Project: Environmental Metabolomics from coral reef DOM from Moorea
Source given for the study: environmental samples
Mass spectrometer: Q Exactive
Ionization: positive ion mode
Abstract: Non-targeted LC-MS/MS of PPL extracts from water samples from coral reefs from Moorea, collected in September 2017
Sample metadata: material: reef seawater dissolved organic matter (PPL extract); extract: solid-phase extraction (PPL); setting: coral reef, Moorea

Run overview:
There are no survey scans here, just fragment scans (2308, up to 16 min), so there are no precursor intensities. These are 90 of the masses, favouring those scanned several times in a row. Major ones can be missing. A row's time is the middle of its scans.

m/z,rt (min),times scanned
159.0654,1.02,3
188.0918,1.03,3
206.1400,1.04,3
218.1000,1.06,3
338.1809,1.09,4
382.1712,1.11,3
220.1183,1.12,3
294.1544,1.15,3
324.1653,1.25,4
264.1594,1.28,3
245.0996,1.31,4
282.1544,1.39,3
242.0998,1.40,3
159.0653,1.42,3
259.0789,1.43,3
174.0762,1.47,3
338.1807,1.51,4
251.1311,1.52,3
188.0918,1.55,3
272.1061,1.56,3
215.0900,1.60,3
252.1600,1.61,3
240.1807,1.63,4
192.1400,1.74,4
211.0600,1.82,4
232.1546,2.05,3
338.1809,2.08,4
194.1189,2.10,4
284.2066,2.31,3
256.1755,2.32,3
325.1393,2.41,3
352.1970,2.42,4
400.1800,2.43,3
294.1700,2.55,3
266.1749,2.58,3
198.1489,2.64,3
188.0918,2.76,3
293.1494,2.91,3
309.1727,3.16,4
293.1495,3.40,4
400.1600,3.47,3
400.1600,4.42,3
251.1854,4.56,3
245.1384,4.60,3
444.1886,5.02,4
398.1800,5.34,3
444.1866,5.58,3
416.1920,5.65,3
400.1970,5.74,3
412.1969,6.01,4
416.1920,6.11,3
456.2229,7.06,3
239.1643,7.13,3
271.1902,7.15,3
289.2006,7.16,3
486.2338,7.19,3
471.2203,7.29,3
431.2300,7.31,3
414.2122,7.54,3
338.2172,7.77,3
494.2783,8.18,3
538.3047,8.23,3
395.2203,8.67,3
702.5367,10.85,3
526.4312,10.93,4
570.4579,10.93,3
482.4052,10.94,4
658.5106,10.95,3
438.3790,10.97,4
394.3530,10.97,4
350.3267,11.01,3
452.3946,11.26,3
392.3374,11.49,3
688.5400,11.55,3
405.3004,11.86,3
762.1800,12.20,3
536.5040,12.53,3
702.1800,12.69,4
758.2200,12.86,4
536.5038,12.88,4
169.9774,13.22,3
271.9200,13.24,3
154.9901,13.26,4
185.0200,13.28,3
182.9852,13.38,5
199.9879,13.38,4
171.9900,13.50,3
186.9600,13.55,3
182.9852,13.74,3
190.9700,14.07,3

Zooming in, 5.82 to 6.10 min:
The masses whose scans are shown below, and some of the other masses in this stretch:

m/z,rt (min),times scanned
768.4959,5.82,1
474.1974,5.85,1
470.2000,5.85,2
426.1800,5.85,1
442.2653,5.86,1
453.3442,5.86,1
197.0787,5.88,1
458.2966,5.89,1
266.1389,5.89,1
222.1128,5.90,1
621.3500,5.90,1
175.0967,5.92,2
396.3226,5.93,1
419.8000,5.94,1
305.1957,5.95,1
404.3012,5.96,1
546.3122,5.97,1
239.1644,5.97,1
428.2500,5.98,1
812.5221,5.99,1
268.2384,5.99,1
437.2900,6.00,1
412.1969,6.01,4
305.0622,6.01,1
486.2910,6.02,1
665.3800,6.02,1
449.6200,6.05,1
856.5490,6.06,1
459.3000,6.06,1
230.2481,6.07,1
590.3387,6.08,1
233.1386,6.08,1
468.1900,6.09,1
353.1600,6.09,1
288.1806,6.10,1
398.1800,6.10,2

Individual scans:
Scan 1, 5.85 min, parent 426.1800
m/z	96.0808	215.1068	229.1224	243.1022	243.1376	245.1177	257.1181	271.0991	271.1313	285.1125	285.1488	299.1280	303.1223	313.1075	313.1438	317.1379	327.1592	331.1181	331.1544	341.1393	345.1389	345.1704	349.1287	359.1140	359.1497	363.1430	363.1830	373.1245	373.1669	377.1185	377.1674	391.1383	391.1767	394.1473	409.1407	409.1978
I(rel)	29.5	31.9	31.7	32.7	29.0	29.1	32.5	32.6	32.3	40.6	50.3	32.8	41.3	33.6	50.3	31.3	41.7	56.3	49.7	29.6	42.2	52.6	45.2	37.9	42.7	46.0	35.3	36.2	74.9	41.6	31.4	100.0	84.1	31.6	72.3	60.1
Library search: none. Formula: undetermined. By mass alone: 96.0808 C6H10N+.

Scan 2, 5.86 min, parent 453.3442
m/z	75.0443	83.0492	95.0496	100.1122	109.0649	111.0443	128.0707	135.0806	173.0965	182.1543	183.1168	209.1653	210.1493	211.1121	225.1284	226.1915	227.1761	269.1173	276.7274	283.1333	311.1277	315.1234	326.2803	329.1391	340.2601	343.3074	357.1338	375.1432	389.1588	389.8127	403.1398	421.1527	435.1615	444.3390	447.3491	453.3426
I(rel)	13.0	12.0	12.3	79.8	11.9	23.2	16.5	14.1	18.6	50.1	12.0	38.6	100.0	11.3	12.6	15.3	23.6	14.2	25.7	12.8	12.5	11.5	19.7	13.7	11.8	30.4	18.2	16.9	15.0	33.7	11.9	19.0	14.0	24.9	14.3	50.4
Tentative composition C24H45N4O4+.
Fragment ions:
  75.0443 C3H7O2+
  83.0492 C5H7O+
  95.0496 C6H7O+
  100.1122 C6H14N+
  109.0649 C7H9O+
  111.0443 C6H7O2+
  128.0707 C6H10NO2+
  135.0806 C9H11O+
  173.0965 C12H13O+
  182.1543 C11H20NO+
  183.1168 C14H15+
  209.1653 C12H21N2O+
  210.1493 C12H20NO2+
  211.1121 C15H15O+
  225.1284 C16H17O+
  226.1915 C12H24N3O+
  227.1761 C12H23N2O2+
  326.2803 C18H36N3O2+
  340.2601 C18H34N3O3+
  343.3074 C18H39N4O2+
  453.3426 precursor

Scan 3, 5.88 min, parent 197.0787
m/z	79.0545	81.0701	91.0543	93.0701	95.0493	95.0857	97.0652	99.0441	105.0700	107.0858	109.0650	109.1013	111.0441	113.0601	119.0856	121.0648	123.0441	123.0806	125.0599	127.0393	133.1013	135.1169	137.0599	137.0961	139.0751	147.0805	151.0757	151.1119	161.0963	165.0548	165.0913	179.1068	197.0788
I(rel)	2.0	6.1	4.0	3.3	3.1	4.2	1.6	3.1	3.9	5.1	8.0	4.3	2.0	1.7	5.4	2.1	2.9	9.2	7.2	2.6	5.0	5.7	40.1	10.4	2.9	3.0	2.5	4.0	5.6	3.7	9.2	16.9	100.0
Tentative composition C8H14NaO4+. This scan alone may not settle the call.
Fragment ions:
  79.0545 C6H7+
  81.0701 C6H9+
  91.0543 C7H7+
  93.0701 C7H9+
  95.0493 C6H7O+
  95.0857 C7H11+
  97.0652 C6H9O+
  99.0441 C5H7O2+
  105.0700 C8H9+
  109.0650 C7H9O+
  111.0441 C6H7O2+
  113.0601 C6H9O2+
  121.0648 C8H9O+
  123.0441 C7H7O2+
  123.0806 C8H11O+
  125.0599 C7H9O2+
  127.0393 C6H7O3+
  137.0599 C8H9O2+
  139.0751 C8H11O2+
  197.0788 precursor

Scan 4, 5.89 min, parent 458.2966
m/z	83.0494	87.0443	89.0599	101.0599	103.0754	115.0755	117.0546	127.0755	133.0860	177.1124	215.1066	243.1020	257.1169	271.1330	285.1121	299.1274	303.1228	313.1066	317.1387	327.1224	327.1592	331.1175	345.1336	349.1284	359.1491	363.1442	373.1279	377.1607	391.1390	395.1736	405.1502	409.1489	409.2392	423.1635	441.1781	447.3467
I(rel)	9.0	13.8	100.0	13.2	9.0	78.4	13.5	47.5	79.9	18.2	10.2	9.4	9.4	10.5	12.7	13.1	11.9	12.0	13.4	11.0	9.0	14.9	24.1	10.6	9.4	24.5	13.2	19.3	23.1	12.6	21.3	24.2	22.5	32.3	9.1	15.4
Tentative composition C20H44NO10+. This scan alone may not settle the call.
Fragment ions:
  83.0494 C5H7O+
  87.0443 C4H7O2+
  89.0599 C4H9O2+
  101.0599 C5H9O2+
  103.0754 C5H11O2+
  115.0755 C6H11O2+
  117.0546 C5H9O3+
  127.0755 C7H11O2+
  133.0860 C6H13O3+
  177.1124 C8H17O4+
  215.1066 C14H15O2+
  243.1020 C15H15O3+

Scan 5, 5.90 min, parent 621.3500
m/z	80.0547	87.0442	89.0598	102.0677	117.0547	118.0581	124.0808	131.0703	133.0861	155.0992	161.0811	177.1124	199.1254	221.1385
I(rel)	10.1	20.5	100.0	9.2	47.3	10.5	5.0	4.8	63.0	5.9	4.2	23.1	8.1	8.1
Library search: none. Formula: undetermined. By mass alone: 133.0861 C6H13O3+, 117.0547 C5H9O3+, 89.0598 C4H9O2+, 87.0442 C4H7O2+. Possible markers: 133.0861 (polyethylene glycol unit), 89.0598 (polyethylene glycol unit).

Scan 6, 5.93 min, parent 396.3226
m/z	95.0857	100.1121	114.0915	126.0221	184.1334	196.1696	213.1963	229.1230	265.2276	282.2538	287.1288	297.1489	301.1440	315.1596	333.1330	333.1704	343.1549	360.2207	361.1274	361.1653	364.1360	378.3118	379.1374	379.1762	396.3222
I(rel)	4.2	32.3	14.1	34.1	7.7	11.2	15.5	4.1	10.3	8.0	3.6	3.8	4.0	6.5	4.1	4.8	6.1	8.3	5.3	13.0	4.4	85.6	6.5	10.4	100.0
Likely formula C22H41N3O3 ([M+H]+, ion C22H42N3O3+).
Fragment ions:
  95.0857 C7H11+
  100.1121 C6H14N+
  114.0915 C6H12NO+
  184.1334 C10H18NO2+
  196.1696 C12H22NO+
  213.1963 C12H25N2O+
  265.2276 C16H29N2O+
  282.2538 C16H32N3O+
  378.3118 C22H40N3O2+
  396.3222 precursor

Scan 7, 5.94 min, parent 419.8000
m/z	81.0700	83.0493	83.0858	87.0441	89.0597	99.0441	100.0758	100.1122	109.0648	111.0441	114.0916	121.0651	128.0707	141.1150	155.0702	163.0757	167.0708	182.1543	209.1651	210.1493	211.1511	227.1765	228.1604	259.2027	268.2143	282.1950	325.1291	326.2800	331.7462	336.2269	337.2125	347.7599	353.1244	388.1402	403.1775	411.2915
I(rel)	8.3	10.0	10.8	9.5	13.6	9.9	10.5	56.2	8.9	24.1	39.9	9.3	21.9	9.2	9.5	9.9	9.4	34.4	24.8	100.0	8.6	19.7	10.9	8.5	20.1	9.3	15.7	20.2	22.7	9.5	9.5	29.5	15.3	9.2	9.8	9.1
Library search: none. Formula: undetermined. By mass alone: 167.0708 C9H11O3+, 155.0702 C8H11O3+, 128.0707 C6H10NO2+, 121.0651 C8H9O+, 114.0916 C6H12NO+, 111.0441 C6H7O2+, 109.0648 C7H9O+, 100.1122 C6H14N+, 100.0758 C5H10NO+, 99.0441 C5H7O2+, 89.0597 C4H9O2+, 87.0441 C4H7O2+, 83.0858 C6H11+, 83.0493 C5H7O+, 81.0700 C6H9+.

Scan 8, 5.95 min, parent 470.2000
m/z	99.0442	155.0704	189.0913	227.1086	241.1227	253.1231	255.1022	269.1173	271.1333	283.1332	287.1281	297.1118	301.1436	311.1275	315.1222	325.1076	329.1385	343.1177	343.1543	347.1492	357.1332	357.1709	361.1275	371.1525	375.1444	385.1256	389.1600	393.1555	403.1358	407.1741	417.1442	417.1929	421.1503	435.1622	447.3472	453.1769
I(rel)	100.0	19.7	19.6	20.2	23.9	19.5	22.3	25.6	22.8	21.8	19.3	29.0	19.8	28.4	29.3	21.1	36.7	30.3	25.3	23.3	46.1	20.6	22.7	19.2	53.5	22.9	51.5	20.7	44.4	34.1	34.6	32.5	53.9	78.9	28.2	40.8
Likely formula C22H28O10 ([M+NH4]+, ion C22H32NO10+).
Fragment ions:
  99.0442 C5H7O2+
  155.0704 C8H11O3+
  189.0913 C12H13O2+
  241.1227 C16H17O2+
  253.1231 C17H17O2+
  255.1022 C16H15O3+
  271.1333 C17H19O3+
  287.1281 C17H19O4+
  301.1436 C18H21O4+
  311.1275 C19H19O4+
  325.1076 C19H17O5+
  329.1385 C19H21O5+
  343.1177 C19H19O6+
  343.1543 C20H23O5+
  347.1492 C19H23O6+
  357.1332 C20H21O6+
  357.1709 C21H25O5+
  361.1275 C19H21O7+
  375.1444 C20H23O7+
  389.1600 C21H25O7+
  393.1555 C20H25O8+
  421.1503 C21H25O9+
  453.1769 C22H29O10+

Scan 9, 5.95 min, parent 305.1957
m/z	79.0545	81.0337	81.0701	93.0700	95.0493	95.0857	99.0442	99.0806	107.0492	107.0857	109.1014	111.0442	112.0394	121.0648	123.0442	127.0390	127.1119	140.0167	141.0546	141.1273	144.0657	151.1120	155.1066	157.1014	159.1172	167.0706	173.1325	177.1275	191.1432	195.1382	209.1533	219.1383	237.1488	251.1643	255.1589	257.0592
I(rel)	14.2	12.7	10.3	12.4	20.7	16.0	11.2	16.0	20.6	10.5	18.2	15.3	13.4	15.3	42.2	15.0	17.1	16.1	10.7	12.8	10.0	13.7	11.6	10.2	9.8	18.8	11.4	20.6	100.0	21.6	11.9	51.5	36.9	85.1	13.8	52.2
Likely formula C15H28O6 ([M+H]+, ion C15H29O6+). This scan alone may not settle the call.
Fragment ions:
  79.0545 C6H7+
  81.0337 C5H5O+
  81.0701 C6H9+
  93.0700 C7H9+
  95.0493 C6H7O+
  95.0857 C7H11+
  99.0442 C5H7O2+
  99.0806 C6H11O+
  107.0492 C7H7O+
  107.0857 C8H11+
  109.1014 C8H13+
  111.0442 C6H7O2+
  121.0648 C8H9O+
  123.0442 C7H7O2+
  127.0390 C6H7O3+
  127.1119 C8H15O+
  141.0546 C7H9O3+
  141.1273 C9H17O+
  151.1120 C10H15O+
  155.1066 C9H15O2+
  157.1014 C12H13+
  159.1172 C12H15+
  167.0706 C9H11O3+
  173.1325 C13H17+
  177.1275 C12H17O+
  191.1432 C13H19O+
  195.1382 C12H19O2+
  209.1533 C13H21O2+
  219.1383 C14H19O2+
  237.1488 C14H21O3+
  251.1643 C15H23O3+
  255.1589 C14H23O4+

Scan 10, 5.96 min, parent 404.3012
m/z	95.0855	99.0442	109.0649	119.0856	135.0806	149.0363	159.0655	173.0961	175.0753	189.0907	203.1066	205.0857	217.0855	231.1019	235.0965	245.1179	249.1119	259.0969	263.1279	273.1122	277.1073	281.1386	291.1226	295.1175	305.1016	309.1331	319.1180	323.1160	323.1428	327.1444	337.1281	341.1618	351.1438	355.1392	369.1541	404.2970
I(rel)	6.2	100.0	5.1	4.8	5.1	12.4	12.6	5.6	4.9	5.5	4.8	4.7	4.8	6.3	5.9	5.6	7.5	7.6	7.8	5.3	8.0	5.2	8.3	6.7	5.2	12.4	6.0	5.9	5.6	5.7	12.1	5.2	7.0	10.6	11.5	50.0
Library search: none. Formula: undetermined. By mass alone: 159.0655 C7H11O4+, 135.0806 C9H11O+, 109.0649 C7H9O+, 99.0442 C5H7O2+, 95.0855 C7H11+.

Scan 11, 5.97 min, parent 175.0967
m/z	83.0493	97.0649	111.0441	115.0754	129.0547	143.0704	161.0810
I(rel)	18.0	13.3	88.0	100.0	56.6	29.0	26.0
Likely Dimethyl adipate, COC(=O)CCCCC(=O)OC (C8H14O4, [M+H]+). Class: Fatty Acyls.
Ranked candidates for C8H14O4 [M+H]+:
  Dimethyl adipate, COC(=O)CCCCC(=O)OC (0.75)
  something else (0.25)
Fragment ions:
  83.0493 C5H7O+
  97.0649 C6H9O+
  111.0441 C6H7O2+
  115.0754 C6H11O2+
  129.0547 C6H9O3+
  143.0704 C7H11O3+
  161.0810 C7H13O4+

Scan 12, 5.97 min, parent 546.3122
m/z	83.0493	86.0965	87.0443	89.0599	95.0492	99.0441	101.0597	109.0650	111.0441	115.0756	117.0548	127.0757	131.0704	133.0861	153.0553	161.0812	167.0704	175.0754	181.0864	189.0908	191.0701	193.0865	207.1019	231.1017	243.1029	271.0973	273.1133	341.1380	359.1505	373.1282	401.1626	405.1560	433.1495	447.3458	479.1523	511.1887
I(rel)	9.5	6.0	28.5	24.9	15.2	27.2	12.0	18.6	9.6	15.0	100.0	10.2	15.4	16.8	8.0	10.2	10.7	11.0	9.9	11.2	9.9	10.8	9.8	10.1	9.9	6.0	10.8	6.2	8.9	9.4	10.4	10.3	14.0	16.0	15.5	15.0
Tentative composition C23H48NO13+.
Fragment ions:
  83.0493 C5H7O+
  87.0443 C4H7O2+
  89.0599 C4H9O2+
  95.0492 C6H7O+
  99.0441 C5H7O2+
  101.0597 C5H9O2+
  109.0650 C7H9O+
  111.0441 C6H7O2+
  115.0756 C6H11O2+
  117.0548 C5H9O3+
  127.0757 C7H11O2+
  131.0704 C6H11O3+
  133.0861 C6H13O3+
  153.0553 C8H9O3+
  161.0812 C7H13O4+
  167.0704 C9H11O3+
  175.0754 C11H11O2+
  181.0864 C10H13O3+
  189.0908 C12H13O2+
  191.0701 C11H11O3+
  193.0865 C11H13O3+
  207.1019 C12H15O3+
  231.1017 C14H15O3+
  271.0973 C16H15O4+
  273.1133 C16H17O4+

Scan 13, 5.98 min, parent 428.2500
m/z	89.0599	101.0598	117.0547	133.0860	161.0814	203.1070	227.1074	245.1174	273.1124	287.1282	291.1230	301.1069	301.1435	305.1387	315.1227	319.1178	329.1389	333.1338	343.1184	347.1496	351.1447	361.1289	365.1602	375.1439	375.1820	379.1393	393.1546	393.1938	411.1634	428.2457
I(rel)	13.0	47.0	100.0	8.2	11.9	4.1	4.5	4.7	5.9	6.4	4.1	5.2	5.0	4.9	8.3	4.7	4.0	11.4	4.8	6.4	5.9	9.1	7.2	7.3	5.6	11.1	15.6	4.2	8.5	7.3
Tentative composition C18H38NO10+. This scan alone may not settle the call.
Fragment ions:
  89.0599 C4H9O2+
  101.0598 C5H9O2+
  117.0547 C5H9O3+
  133.0860 C6H13O3+
  161.0814 C7H13O4+
  203.1070 C13H15O2+
  227.1074 C15H15O2+
  428.2457 precursor

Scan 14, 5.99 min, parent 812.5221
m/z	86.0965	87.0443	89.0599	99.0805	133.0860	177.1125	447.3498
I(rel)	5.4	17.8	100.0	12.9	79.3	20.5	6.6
Likely formula C36H74O18 ([M+NH4]+, ion C36H78NO18+).
Fragment ions:
  87.0443 C4H7O2+
  89.0599 C4H9O2+
  99.0805 C6H11O+
  133.0860 C6H13O3+
  177.1125 C8H17O4+

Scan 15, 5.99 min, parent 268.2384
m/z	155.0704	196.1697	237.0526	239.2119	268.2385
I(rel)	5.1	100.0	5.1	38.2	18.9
Tentative composition C15H30N3O+. Another ion of the same compound would help confirm this.
Fragment ions:
  196.1697 C12H22NO+
  239.2119 C14H27N2O+
  268.2385 precursor

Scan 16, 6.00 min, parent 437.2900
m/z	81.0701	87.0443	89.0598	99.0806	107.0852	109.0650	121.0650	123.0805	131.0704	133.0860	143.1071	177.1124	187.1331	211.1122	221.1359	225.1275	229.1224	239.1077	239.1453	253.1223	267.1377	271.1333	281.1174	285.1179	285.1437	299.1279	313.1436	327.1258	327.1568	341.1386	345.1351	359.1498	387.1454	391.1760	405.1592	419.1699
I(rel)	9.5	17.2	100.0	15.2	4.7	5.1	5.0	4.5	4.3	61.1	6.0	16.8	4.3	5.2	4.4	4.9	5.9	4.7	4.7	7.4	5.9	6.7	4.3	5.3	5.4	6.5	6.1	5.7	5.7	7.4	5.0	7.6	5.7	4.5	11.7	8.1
Tentative composition C25H41O6+.
Fragment ions:
  81.0701 C6H9+
  87.0443 C4H7O2+
  99.0806 C6H11O+
  107.0852 C8H11+
  109.0650 C7H9O+
  121.0650 C8H9O+
  123.0805 C8H11O+
  131.0704 C6H11O3+
  143.1071 C8H15O2+
  187.1331 C10H19O3+
  211.1122 C15H15O+
  225.1275 C16H17O+
  229.1224 C15H17O2+
  239.1077 C16H15O2+

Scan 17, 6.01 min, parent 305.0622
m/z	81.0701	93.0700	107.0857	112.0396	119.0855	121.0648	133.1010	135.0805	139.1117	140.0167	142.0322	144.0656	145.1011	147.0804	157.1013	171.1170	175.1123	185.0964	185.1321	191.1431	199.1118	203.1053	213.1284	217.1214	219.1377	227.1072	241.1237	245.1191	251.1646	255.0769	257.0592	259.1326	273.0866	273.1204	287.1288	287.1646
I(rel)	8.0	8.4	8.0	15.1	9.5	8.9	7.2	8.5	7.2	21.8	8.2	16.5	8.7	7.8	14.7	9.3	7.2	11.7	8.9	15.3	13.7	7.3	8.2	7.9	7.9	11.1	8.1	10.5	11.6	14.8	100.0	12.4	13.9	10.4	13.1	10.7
Tentative composition C11H17N2O4S2+. This scan alone may not settle the call.

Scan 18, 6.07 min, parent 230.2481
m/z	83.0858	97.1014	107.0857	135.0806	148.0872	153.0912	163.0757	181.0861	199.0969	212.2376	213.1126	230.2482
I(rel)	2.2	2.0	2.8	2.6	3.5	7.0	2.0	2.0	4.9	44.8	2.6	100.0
Likely formula C14H31NO ([M+H]+, ion C14H32NO+).
Ranked candidates for C14H31NO [M+H]+:
  12-(dimethylamino)dodecan-6-ol, CCCCCC(O)CCCCCCN(C)C (0.14)
  3-amino-2-methyltridecan-4-ol, CCCCCCCCCC(O)C(N)C(C)C (0.06)
  1-(dimethylamino)dodecan-2-ol, CCCCCCCCCCC(O)CN(C)C (0.04)
  something else (0.76)
Fragment ions:
  83.0858 C6H11+
  97.1014 C7H13+
  212.2376 C14H30N+
  230.2482 precursor

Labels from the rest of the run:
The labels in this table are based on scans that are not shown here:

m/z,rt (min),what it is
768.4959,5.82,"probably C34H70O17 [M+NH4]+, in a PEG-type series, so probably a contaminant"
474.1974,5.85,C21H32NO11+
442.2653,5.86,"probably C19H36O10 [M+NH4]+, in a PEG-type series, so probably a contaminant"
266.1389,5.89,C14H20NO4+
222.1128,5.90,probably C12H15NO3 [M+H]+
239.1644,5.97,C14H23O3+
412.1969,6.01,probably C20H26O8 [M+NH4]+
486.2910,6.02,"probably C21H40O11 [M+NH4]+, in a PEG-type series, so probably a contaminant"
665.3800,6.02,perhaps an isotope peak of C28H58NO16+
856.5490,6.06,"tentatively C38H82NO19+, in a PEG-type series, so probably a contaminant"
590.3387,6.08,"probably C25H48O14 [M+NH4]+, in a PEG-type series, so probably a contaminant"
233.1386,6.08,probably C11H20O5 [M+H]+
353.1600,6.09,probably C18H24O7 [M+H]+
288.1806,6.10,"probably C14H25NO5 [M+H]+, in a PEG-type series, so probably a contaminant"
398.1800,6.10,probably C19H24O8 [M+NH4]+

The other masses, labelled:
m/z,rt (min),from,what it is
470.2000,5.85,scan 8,probably C22H28O10 [M+NH4]+
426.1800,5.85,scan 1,unassigned
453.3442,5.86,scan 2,tentatively C24H45N4O4+
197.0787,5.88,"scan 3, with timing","probably [M+Na]+ of the molecule that gives 175.0967 (likely Dimethyl adipate), usually a lab contaminant"
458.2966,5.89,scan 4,tentatively C20H44NO10+
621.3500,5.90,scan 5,unassigned
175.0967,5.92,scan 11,"likely Dimethyl adipate, C8H14O4 [M+H]+, usually a lab contaminant"
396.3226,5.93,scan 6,probably C22H41N3O3 [M+H]+
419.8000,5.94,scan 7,unassigned
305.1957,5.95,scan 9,probably C15H28O6 [M+H]+
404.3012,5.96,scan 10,unassigned
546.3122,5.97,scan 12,"tentatively C23H48NO13+, in a PEG-type series, so probably a contaminant"
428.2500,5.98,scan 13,tentatively C18H38NO10+
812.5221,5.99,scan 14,"probably C36H74O18 [M+NH4]+, in a PEG-type series, so probably a contaminant"
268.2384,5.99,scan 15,tentatively C15H30N3O+
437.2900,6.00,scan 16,tentatively C25H41O6+
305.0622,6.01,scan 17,tentatively C11H17N2O4S2+
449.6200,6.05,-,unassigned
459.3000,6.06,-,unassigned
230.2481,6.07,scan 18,probably C14H31NO [M+H]+
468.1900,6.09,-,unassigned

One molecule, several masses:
- At 5.92 min, 2 masses probably come from one molecule, likely Dimethyl adipate (C8H14O4), usually a lab contaminant: 175.0967 [M+H]+ and 197.0787 [M+Na]+.